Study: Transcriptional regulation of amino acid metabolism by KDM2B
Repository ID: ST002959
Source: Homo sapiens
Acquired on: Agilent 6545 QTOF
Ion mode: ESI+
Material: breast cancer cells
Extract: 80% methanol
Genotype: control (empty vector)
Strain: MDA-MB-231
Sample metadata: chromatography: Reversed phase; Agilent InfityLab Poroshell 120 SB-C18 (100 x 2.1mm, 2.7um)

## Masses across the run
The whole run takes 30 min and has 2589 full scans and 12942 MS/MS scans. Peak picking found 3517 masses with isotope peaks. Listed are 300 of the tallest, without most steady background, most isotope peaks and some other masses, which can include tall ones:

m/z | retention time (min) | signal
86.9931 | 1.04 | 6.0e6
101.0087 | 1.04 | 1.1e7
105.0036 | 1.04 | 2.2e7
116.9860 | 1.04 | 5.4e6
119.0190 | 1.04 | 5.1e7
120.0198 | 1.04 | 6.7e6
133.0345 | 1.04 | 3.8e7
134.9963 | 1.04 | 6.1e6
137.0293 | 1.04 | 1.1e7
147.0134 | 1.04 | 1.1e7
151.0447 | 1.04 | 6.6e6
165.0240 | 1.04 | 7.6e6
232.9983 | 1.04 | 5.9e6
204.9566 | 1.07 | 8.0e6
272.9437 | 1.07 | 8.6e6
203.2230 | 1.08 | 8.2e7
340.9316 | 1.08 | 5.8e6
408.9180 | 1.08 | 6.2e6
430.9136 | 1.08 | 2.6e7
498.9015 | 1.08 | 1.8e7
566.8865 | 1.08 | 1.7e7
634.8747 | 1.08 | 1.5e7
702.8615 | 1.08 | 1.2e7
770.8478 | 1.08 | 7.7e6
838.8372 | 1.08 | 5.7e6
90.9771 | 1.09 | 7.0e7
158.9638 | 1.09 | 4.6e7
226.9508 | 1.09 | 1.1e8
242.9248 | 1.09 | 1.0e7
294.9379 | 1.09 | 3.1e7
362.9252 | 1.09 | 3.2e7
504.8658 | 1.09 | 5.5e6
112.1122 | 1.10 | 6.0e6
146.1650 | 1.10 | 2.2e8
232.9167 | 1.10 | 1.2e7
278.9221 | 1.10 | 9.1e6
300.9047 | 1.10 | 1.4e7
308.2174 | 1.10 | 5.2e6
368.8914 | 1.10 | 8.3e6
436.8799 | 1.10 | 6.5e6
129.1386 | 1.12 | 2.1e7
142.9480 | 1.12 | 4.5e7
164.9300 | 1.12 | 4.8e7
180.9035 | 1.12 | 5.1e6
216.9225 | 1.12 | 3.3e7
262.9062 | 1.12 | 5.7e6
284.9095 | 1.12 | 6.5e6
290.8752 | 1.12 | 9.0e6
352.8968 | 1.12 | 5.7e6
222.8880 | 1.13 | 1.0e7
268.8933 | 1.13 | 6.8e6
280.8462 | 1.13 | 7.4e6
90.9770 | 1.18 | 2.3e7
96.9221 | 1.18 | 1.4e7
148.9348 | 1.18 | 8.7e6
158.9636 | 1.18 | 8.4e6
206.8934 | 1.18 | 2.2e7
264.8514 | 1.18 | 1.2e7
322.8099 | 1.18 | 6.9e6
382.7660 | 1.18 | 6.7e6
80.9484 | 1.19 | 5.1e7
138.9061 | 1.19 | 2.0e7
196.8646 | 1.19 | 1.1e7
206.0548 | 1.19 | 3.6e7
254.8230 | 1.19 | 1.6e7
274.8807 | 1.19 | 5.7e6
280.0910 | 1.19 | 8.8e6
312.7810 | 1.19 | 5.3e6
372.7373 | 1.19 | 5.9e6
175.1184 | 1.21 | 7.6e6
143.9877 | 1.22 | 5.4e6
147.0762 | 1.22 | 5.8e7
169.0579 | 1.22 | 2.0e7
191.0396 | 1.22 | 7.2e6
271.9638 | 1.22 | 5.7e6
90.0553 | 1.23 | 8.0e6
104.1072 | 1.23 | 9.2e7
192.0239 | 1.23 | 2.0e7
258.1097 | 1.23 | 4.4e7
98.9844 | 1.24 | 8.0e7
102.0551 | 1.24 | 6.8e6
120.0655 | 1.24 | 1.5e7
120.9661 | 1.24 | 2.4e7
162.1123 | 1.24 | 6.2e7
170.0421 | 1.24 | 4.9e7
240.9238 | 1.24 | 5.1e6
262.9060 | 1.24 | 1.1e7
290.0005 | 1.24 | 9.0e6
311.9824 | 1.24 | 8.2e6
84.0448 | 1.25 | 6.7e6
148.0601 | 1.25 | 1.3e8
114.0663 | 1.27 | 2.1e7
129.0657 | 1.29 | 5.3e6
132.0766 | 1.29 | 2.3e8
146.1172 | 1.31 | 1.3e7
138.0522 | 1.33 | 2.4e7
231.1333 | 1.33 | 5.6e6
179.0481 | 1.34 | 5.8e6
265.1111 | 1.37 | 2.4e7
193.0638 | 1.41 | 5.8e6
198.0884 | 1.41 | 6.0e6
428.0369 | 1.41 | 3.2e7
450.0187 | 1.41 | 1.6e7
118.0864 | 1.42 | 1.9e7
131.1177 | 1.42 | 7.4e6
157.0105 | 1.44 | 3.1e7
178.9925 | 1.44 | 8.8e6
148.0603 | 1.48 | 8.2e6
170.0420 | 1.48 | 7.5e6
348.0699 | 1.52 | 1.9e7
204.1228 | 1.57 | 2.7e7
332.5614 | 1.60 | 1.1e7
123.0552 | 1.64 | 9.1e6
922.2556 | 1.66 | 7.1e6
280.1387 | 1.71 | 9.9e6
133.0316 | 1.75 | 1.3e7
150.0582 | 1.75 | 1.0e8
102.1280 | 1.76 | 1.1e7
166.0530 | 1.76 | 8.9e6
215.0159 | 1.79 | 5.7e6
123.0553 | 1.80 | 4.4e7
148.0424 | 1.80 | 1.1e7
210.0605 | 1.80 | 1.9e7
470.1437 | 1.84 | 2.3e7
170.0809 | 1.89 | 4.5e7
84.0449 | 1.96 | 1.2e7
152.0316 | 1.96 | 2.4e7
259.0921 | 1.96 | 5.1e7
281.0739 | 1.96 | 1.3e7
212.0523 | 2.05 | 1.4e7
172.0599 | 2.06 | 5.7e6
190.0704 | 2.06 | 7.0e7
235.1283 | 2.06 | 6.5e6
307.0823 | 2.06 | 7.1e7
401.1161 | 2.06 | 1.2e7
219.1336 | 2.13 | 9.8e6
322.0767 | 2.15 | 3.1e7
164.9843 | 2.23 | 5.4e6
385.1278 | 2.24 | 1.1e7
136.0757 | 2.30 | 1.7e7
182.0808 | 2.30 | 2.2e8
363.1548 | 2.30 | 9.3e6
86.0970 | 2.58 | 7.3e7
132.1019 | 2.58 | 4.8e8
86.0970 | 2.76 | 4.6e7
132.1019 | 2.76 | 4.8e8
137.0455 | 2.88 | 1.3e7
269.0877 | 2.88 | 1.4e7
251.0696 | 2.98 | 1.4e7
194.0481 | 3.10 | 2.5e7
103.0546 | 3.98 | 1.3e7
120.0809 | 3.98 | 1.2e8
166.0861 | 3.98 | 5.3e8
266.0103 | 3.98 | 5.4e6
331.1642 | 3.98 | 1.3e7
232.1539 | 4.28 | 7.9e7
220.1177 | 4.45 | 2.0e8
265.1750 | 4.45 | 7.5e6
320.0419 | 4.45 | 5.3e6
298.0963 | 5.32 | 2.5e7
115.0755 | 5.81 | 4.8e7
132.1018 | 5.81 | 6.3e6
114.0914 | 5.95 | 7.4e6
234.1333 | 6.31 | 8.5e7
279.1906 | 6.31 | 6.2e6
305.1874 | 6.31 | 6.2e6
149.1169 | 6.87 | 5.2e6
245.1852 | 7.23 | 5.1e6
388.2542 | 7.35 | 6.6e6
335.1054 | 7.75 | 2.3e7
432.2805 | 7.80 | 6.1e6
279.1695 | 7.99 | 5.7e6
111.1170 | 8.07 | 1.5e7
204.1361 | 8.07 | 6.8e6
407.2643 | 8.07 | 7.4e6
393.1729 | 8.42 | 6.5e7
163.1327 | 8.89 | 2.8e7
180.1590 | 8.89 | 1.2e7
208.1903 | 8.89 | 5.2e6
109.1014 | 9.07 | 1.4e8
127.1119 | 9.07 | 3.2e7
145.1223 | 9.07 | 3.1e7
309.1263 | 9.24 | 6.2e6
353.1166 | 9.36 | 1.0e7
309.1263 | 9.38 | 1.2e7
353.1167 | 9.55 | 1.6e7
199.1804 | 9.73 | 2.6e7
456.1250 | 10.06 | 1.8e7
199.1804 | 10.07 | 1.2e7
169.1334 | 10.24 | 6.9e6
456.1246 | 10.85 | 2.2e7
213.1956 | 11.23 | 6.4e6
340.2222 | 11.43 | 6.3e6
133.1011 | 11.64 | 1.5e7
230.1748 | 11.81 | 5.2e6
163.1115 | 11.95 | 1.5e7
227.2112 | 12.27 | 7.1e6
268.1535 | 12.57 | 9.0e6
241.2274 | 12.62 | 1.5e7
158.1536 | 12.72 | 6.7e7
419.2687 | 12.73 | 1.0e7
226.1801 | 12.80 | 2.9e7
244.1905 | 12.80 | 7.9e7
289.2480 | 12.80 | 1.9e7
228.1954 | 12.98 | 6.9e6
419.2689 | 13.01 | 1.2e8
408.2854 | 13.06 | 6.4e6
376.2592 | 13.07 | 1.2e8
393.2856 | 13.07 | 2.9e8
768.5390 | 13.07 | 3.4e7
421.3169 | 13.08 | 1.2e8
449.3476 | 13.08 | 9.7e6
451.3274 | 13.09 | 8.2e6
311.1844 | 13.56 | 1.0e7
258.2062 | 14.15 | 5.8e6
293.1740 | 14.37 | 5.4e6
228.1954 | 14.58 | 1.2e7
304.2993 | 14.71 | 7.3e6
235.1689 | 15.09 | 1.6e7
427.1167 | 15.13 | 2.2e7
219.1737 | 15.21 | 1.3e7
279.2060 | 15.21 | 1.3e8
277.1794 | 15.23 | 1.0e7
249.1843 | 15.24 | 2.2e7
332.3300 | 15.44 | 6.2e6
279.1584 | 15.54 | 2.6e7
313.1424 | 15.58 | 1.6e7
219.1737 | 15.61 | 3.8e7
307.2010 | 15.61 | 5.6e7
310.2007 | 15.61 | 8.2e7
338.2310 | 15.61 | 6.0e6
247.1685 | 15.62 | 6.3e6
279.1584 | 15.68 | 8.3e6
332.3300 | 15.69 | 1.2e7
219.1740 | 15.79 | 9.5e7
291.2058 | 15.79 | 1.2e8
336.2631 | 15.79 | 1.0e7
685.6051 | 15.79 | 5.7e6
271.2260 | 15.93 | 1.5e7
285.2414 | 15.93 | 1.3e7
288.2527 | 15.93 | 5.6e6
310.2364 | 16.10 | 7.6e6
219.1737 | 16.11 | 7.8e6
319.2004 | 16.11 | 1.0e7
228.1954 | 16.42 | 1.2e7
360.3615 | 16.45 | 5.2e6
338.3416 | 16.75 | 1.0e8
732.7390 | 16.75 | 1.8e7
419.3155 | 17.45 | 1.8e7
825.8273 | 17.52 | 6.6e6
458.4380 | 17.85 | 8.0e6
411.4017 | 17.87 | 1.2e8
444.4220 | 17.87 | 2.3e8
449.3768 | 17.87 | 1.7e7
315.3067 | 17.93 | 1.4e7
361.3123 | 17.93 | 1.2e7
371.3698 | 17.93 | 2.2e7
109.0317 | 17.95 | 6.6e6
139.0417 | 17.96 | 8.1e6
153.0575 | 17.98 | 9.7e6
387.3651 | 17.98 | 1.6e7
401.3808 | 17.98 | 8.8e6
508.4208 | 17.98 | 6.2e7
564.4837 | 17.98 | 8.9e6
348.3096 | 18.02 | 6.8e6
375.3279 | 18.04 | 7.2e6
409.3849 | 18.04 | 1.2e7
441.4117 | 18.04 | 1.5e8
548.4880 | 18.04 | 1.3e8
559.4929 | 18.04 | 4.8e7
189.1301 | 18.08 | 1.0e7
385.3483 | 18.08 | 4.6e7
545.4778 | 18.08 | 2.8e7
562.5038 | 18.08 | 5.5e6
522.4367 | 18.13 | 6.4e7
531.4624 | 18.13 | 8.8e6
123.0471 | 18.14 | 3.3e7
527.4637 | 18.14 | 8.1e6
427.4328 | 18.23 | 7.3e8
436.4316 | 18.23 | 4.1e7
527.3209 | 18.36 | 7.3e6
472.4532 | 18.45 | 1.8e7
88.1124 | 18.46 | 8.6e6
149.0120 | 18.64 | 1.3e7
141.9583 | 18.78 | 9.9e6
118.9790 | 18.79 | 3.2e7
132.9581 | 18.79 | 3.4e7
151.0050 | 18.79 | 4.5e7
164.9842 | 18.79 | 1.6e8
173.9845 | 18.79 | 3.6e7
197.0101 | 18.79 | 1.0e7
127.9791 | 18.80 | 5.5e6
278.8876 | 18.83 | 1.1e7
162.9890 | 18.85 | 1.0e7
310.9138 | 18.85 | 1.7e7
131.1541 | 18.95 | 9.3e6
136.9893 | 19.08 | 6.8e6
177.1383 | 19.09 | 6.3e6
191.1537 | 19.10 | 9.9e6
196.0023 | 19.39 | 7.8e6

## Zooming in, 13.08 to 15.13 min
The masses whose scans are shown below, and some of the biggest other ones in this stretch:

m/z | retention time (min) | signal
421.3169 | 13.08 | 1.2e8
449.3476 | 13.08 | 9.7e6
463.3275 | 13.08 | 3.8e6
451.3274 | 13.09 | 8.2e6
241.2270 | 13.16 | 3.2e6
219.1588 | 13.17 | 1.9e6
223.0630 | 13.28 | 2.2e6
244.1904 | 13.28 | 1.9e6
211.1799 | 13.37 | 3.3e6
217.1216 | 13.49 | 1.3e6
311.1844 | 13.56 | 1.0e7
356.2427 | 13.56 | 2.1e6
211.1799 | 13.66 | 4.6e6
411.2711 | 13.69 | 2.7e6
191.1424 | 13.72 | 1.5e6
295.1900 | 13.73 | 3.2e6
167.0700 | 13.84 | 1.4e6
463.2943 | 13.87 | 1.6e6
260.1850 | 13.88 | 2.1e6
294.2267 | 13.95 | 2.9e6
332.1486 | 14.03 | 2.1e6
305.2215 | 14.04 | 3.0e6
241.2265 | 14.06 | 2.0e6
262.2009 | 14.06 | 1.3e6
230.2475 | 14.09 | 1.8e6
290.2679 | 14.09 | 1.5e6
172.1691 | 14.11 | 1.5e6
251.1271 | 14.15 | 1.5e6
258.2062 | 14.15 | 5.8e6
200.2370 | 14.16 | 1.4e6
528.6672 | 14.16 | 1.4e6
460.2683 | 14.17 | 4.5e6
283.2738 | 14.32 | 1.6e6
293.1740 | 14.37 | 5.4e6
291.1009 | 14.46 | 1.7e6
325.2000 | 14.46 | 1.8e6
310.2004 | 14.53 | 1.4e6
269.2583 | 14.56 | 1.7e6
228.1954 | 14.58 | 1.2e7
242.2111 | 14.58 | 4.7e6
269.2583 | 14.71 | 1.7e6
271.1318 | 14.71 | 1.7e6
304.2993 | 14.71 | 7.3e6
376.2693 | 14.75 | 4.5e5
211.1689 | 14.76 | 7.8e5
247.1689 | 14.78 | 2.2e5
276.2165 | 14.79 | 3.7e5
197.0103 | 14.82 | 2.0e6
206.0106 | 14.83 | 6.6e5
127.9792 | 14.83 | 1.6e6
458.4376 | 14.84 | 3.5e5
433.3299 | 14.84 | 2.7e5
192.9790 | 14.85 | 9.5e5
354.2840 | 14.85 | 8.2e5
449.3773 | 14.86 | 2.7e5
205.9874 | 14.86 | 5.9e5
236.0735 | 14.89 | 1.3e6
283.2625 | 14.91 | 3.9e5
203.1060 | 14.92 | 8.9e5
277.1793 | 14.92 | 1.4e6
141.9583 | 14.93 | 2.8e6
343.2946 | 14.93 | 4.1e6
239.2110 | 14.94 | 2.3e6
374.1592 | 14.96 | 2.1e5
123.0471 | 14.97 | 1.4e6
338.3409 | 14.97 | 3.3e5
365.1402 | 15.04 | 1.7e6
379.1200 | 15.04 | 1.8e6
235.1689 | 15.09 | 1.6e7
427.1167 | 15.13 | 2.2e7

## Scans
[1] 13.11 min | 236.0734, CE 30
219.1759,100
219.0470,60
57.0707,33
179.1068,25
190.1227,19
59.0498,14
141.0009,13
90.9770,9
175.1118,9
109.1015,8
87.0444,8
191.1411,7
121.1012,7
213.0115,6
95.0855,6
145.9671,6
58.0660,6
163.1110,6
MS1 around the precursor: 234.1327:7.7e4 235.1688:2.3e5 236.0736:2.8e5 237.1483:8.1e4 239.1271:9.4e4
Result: Best ion formula, uncertain: C12H14NO2S+.

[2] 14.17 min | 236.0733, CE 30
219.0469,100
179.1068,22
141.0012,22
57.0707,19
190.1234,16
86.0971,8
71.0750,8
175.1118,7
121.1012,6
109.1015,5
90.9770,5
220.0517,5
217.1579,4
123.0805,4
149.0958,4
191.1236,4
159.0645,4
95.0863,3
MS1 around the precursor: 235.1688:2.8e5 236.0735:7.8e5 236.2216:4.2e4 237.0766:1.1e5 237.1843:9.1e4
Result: Best ion formula, uncertain: C12H14NO2S+. This scan alone may not settle the call.

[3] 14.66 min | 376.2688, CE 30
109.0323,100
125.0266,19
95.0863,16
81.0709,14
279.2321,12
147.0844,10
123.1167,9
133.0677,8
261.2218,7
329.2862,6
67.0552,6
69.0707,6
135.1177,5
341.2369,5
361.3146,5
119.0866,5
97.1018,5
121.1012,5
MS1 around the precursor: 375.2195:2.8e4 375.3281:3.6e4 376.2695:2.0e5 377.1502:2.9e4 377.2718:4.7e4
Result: Best ion formula, uncertain: C19H38NO6+. This scan alone may not settle the call. Much of the strong signal is not assigned to this ion.

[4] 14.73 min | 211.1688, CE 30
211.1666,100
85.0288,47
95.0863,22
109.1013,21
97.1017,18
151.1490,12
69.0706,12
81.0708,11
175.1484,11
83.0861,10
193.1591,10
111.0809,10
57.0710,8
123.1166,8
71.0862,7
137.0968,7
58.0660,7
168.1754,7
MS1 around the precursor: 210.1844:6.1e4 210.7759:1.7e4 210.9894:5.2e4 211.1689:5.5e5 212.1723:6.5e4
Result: Losses from the precursor: H2O to 193.1591, 2 H2O to 175.1484, C2H4O2 to 151.1490. Fragments with one fitting formula: 151.1490 C11H19+, 137.0968 C9H13O+, 111.0809 C7H11O+, 109.1013 C8H13+, 97.1017 C7H13+, 95.0863 C7H11+, 85.0288 C4H5O2+, 83.0861 C6H11+, 71.0862 C5H11+, 69.0706 C5H9+.

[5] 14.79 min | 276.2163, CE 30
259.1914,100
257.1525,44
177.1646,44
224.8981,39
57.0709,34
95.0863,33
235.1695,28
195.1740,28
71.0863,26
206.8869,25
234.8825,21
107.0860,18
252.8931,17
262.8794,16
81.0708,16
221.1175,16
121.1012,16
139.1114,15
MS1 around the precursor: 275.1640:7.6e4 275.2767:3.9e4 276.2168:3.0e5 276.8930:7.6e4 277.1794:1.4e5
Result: Best ion formula, uncertain: C14H30NO4+. Another ion of the same compound would help confirm this. Estimated probability 0.78.
Assigned peaks:
  259.1914 C14H27O4+ (loss of NH3)
  177.1646 C13H21+
  139.1114 C9H15O+
  121.1012 C9H13+
  107.0860 C8H11+
  95.0863 C7H11+
  81.0708 C6H9+
  71.0863 C5H11+
  57.0709 C4H9+

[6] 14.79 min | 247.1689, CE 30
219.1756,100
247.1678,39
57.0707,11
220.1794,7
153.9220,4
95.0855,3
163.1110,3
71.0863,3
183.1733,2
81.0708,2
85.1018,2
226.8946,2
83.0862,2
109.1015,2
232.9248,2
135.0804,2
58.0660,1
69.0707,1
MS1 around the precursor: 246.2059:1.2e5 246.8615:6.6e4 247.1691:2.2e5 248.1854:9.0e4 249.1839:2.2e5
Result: Composition C16H23O2+; not identified further. Estimated probability 0.99.
Candidates for C16H22O2 [M+H]+, with the chance of each:
  0.11 CC(C)(C)c1cc(C=O)c(C(C)(C)C)cc1C=O (in silico)
  0.89 other
Assigned peaks:
  247.1678 precursor
  219.1756 C15H23O+ (loss of CO)
  57.0707 C4H9+

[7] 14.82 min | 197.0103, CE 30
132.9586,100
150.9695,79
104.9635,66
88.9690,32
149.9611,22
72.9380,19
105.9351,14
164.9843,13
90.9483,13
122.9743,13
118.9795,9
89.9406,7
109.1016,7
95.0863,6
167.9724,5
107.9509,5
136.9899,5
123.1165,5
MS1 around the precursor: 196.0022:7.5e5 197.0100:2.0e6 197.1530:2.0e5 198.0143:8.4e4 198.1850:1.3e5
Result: Reads as inorganic or metal-containing ion. Estimated probability 0.80.

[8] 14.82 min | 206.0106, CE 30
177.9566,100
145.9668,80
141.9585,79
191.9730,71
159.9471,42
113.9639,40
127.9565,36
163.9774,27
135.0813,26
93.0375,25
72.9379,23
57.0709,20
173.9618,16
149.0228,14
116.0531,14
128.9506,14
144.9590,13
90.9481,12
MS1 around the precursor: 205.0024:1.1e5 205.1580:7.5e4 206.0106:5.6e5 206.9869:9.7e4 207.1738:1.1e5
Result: Reads as inorganic or metal-containing ion. Estimated probability 0.80.

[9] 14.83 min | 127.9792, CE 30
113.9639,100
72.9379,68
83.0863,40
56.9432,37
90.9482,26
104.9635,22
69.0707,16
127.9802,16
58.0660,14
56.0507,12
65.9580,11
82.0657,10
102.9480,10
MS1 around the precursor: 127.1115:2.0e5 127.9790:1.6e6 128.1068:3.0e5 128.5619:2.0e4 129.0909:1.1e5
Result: Reads as inorganic or metal-containing ion. Estimated probability 0.80.

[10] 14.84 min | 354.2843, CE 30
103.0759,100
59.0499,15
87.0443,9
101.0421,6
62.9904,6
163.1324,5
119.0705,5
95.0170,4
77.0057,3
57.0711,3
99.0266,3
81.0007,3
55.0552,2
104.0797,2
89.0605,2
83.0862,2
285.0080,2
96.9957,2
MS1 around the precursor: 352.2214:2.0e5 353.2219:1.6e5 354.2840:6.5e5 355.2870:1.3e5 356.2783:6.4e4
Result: C17H40NO6+; most likely C17H36O6 as [M+NH4]+. No structure assigned. Estimated probability 0.92. Class: Organooxygen compounds.
Candidates for C17H36O6 [M+NH4]+, with the chance of each:
  0.42 CCCCOCCOCCOCOCCOCCOCCCC
  0.58 other
Assigned peaks:
  119.0705 C5H11O3+
  103.0759 C5H11O2+
  87.0443 C4H7O2+
  59.0499 C3H7O+

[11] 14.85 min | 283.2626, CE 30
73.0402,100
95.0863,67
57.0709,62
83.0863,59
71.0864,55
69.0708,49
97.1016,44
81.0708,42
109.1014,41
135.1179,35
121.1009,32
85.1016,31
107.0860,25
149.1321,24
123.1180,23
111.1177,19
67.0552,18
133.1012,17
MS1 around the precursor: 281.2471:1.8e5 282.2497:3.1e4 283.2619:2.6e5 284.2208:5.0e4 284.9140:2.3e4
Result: Composition C18H35O2+; not identified further. Possibly formed in the source. Estimated probability 1.00.
Assigned peaks:
  149.1321 C11H17+
  135.1179 C10H15+
  133.1012 C10H13+
  123.1180 C9H15+
  121.1009 C9H13+
  111.1177 C8H15+
  109.1014 C8H13+
  107.0860 C8H11+
  97.1016 C7H13+
  95.0863 C7H11+
  85.1016 C6H13+
  83.0863 C6H11+
  81.0708 C6H9+
  71.0864 C5H11+
  69.0708 C5H9+
  67.0552 C5H7+
  57.0709 C4H9+

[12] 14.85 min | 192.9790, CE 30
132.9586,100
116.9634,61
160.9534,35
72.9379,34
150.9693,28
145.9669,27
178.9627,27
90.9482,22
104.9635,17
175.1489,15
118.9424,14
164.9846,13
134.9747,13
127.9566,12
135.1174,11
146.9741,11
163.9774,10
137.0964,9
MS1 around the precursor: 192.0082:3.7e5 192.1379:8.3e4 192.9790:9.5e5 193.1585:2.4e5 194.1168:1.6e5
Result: Reads as inorganic or metal-containing ion. Estimated probability 0.80.

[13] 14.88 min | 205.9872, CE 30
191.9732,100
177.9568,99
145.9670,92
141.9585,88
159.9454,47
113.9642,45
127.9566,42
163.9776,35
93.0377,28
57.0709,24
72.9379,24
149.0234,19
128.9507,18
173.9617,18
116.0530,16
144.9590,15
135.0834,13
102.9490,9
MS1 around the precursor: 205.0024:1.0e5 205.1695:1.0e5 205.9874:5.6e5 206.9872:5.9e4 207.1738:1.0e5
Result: Reads as inorganic or metal-containing ion. Estimated probability 0.80.

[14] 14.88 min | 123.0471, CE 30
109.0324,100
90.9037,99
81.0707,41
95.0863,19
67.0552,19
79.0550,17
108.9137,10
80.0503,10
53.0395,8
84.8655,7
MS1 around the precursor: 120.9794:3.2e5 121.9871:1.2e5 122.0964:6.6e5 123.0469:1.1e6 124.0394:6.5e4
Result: Unassigned.

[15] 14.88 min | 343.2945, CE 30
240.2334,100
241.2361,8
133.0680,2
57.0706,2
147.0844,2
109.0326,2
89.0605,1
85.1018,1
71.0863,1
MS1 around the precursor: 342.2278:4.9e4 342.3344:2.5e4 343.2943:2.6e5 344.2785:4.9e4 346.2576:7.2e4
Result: Composition C19H39N2O3+; not identified further. Estimated probability 1.00. Class: Carboxylic acids and derivatives.
Assigned peaks:
  240.2334 C15H30NO+

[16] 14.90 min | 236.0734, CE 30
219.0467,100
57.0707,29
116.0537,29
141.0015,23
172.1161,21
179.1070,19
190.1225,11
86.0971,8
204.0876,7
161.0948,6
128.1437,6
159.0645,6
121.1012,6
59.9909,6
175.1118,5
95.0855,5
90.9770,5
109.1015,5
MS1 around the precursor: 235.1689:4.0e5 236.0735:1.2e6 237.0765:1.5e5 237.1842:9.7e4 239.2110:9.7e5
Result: Best ion formula, uncertain: C12H14NO2S+.

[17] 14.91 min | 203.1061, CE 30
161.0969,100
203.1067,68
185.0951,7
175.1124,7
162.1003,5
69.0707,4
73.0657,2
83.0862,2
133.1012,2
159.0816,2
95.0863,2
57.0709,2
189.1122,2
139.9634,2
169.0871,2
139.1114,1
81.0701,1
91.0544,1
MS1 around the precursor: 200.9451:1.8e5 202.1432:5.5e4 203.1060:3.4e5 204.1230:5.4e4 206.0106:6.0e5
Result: Composition C13H15O2+; not identified further. Estimated probability 0.98.
Assigned peaks:
  203.1067 precursor
  175.1124 C12H15O+ (loss of CO)
  161.0969 C11H13O+ (loss of C2H2O)

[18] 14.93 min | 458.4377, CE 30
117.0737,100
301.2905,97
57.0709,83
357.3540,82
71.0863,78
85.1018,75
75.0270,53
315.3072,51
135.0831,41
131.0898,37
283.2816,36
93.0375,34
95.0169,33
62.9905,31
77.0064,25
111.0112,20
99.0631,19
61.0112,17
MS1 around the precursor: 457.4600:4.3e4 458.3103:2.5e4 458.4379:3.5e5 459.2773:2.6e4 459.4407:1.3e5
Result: Fragments with one fitting formula: 85.1018 C6H13+, 71.0863 C5H11+.

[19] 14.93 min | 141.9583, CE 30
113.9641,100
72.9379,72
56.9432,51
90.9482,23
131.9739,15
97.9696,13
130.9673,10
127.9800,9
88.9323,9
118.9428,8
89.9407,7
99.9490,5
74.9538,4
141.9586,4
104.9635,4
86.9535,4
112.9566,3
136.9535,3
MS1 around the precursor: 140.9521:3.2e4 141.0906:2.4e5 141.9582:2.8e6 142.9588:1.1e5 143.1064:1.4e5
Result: Reads as inorganic or metal-containing ion. Estimated probability 0.80.

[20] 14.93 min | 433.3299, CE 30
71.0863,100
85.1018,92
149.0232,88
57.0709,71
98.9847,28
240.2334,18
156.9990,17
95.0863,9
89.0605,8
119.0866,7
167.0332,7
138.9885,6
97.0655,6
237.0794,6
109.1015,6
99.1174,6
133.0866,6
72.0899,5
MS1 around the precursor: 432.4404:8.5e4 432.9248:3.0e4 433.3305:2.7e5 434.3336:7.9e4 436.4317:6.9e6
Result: C27H45O4+; most likely C27H44O4 as [M+H]+. No structure assigned. Estimated probability 0.88. Class: Benzene and substituted derivatives.
Candidates for C27H44O4 [M+H]+, with the chance of each:
  0.14 CC(C)CCCCCCCOC(=O)c1ccccc1C(=O)OCCCCCCC(C)C
  0.09 2-O-decyl 1-O-nonyl benzene-1,2-dicarboxylate, CCCCCCCCCCOC(=O)c1ccccc1C(=O)OCCCCCCCCC
  0.77 other
Assigned peaks:
  149.0232 C8H5O3+
  119.0866 C9H11+
  109.1015 C8H13+
  99.1174 C7H15+
  97.0655 C6H9O+
  95.0863 C7H11+
  85.1018 C6H13+
  71.0863 C5H11+
  57.0709 C4H9+

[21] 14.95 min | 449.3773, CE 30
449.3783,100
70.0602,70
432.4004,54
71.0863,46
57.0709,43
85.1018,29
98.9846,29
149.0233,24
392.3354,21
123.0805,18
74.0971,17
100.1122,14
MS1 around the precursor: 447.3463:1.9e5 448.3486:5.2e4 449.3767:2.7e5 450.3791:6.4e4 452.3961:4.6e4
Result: Fragments with one fitting formula: 123.0805 C8H11O+, 100.1122 C6H14N+, 85.1018 C6H13+, 74.0971 C4H12N+, 71.0863 C5H11+.

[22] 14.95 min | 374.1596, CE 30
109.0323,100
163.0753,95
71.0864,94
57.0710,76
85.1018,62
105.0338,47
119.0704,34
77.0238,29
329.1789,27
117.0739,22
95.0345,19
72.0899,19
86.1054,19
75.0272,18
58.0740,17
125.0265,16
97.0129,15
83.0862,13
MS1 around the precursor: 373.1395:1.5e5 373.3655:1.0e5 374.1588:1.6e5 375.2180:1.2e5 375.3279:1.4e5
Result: C20H24NO6+; most likely C20H20O6 as [M+NH4]+. No structure assigned. Estimated probability 0.76.
Assigned peaks:
  163.0753 C10H11O2+
  119.0704 C5H11O3+
  105.0338 C7H5O+
  95.0345 C2H7O4+
  85.1018 C6H13+
  83.0862 C6H11+
  77.0238 C2H5O3+
  71.0864 C5H11+
  57.0710 C4H9+

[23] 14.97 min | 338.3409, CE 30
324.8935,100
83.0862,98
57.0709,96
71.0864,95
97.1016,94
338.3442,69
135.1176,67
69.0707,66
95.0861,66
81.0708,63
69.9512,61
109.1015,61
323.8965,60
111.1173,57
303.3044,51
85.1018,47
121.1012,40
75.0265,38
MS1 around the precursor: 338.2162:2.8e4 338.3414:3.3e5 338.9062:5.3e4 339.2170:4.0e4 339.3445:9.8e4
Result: Composition C22H44NO+; not identified further. Estimated probability 0.99.
Assigned peaks:
  338.3442 precursor
  135.1176 C10H15+
  121.1012 C9H13+
  111.1173 C8H15+
  109.1015 C8H13+
  97.1016 C7H13+
  95.0861 C7H11+
  85.1018 C6H13+
  83.0862 C6H11+
  81.0708 C6H9+
  71.0864 C5H11+
  69.0707 C5H9+
  57.0709 C4H9+

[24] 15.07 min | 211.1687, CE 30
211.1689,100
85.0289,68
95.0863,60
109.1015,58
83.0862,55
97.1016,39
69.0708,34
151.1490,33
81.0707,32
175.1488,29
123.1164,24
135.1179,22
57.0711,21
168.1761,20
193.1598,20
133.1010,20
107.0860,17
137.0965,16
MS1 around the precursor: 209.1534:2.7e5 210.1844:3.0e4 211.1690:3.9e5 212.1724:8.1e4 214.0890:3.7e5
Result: Composition C13H23O2+; not identified further. Estimated probability 0.98.
Assigned peaks:
  211.1689 precursor
  193.1598 C13H21O+ (loss of H2O)
  175.1488 C13H19+ (loss of 2 H2O)
  151.1490 C11H19+ (loss of C2H4O2)
  137.0965 C9H13O+ (loss of C4H10O)
  135.1179 C10H15+ (loss of C3H8O2)
  133.1010 C10H13+
  123.1164 C9H15+ (loss of C4H8O2)
  109.1015 C8H13+
  107.0860 C8H11+
  97.1016 C7H13+
  95.0863 C7H11+
  85.0289 C4H5O2+
  83.0862 C6H11+
  81.0707 C6H9+
  69.0708 C5H9+
  57.0711 C4H9+

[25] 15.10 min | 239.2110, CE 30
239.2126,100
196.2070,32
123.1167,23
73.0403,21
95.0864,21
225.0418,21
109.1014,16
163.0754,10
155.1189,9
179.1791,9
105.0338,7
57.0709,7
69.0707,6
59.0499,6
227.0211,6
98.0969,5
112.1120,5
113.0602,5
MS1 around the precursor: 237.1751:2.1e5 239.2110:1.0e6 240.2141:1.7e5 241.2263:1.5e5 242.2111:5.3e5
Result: Losses from the precursor: HNCO to 196.2070. Fragments with one fitting formula: 155.1189 C8H15N2O+, 109.1014 C8H13+, 98.0969 C6H12N+, 95.0864 C7H11+, 73.0403 C2H5N2O+, 59.0499 C3H7O+.

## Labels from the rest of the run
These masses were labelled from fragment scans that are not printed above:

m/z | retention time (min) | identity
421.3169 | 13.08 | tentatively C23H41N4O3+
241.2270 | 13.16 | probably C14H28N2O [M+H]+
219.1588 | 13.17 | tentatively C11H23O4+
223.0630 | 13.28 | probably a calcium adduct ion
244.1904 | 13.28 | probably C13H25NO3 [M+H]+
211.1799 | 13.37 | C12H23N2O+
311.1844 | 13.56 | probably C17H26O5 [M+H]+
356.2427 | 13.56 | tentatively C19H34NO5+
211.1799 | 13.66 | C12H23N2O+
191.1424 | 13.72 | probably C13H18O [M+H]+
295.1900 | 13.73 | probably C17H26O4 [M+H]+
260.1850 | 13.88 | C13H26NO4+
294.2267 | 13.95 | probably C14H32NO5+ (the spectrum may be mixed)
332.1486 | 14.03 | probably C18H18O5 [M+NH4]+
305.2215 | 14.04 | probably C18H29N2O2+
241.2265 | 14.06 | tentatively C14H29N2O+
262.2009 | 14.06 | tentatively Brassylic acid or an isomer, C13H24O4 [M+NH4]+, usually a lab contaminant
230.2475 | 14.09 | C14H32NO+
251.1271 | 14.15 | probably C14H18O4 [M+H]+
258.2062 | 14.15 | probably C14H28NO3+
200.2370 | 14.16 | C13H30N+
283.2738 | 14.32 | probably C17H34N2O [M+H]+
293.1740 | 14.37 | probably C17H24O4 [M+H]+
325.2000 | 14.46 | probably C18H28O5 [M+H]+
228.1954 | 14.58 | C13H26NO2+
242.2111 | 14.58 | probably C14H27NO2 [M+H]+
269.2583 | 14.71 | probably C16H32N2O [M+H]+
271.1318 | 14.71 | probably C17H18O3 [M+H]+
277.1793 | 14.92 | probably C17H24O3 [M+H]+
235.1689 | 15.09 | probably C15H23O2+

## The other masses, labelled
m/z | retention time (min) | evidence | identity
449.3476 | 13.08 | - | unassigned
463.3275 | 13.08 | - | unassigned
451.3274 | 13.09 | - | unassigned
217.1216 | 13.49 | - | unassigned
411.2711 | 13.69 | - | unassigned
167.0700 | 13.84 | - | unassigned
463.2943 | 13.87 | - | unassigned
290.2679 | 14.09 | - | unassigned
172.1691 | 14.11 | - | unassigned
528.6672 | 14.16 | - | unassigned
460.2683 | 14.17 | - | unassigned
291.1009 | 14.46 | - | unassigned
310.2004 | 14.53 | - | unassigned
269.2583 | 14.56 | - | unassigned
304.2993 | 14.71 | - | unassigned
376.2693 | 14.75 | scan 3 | tentatively C19H38NO6+ (the spectrum may be mixed)
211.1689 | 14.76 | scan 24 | C13H23O2+
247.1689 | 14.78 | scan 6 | C16H23O2+
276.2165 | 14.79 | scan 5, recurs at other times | tentatively C14H30NO4+ (perhaps background, or a peak's tail)
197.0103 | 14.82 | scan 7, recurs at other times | probably an inorganic or metal-containing ion (perhaps background, or a peak's tail)
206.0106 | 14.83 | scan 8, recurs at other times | probably an inorganic or metal-containing ion (perhaps background, or a peak's tail)
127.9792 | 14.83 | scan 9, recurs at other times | probably an inorganic or metal-containing ion (perhaps background, or a peak's tail)
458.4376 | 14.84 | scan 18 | unassigned
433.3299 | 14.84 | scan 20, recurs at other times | probably C27H44O4 [M+H]+ (perhaps background, or a peak's tail)
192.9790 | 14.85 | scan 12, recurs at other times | probably an inorganic or metal-containing ion (perhaps background, or a peak's tail)
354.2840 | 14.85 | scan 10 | probably C17H36O6 [M+NH4]+
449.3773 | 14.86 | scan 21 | unassigned
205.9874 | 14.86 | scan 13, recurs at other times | probably an inorganic or metal-containing ion (perhaps background, or a peak's tail)
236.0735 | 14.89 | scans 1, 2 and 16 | tentatively C12H14NO2S+
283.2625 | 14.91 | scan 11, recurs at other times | C18H35O2+ (perhaps background, or a peak's tail)
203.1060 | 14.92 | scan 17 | C13H15O2+
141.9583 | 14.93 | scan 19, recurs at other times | probably an inorganic or metal-containing ion (perhaps background, or a peak's tail)
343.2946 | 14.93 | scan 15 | C19H39N2O3+
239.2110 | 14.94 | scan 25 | unassigned
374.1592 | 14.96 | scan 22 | probably C20H20O6 [M+NH4]+
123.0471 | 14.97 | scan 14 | unassigned
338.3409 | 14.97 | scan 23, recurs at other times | C22H44NO+ (perhaps background, or a peak's tail)
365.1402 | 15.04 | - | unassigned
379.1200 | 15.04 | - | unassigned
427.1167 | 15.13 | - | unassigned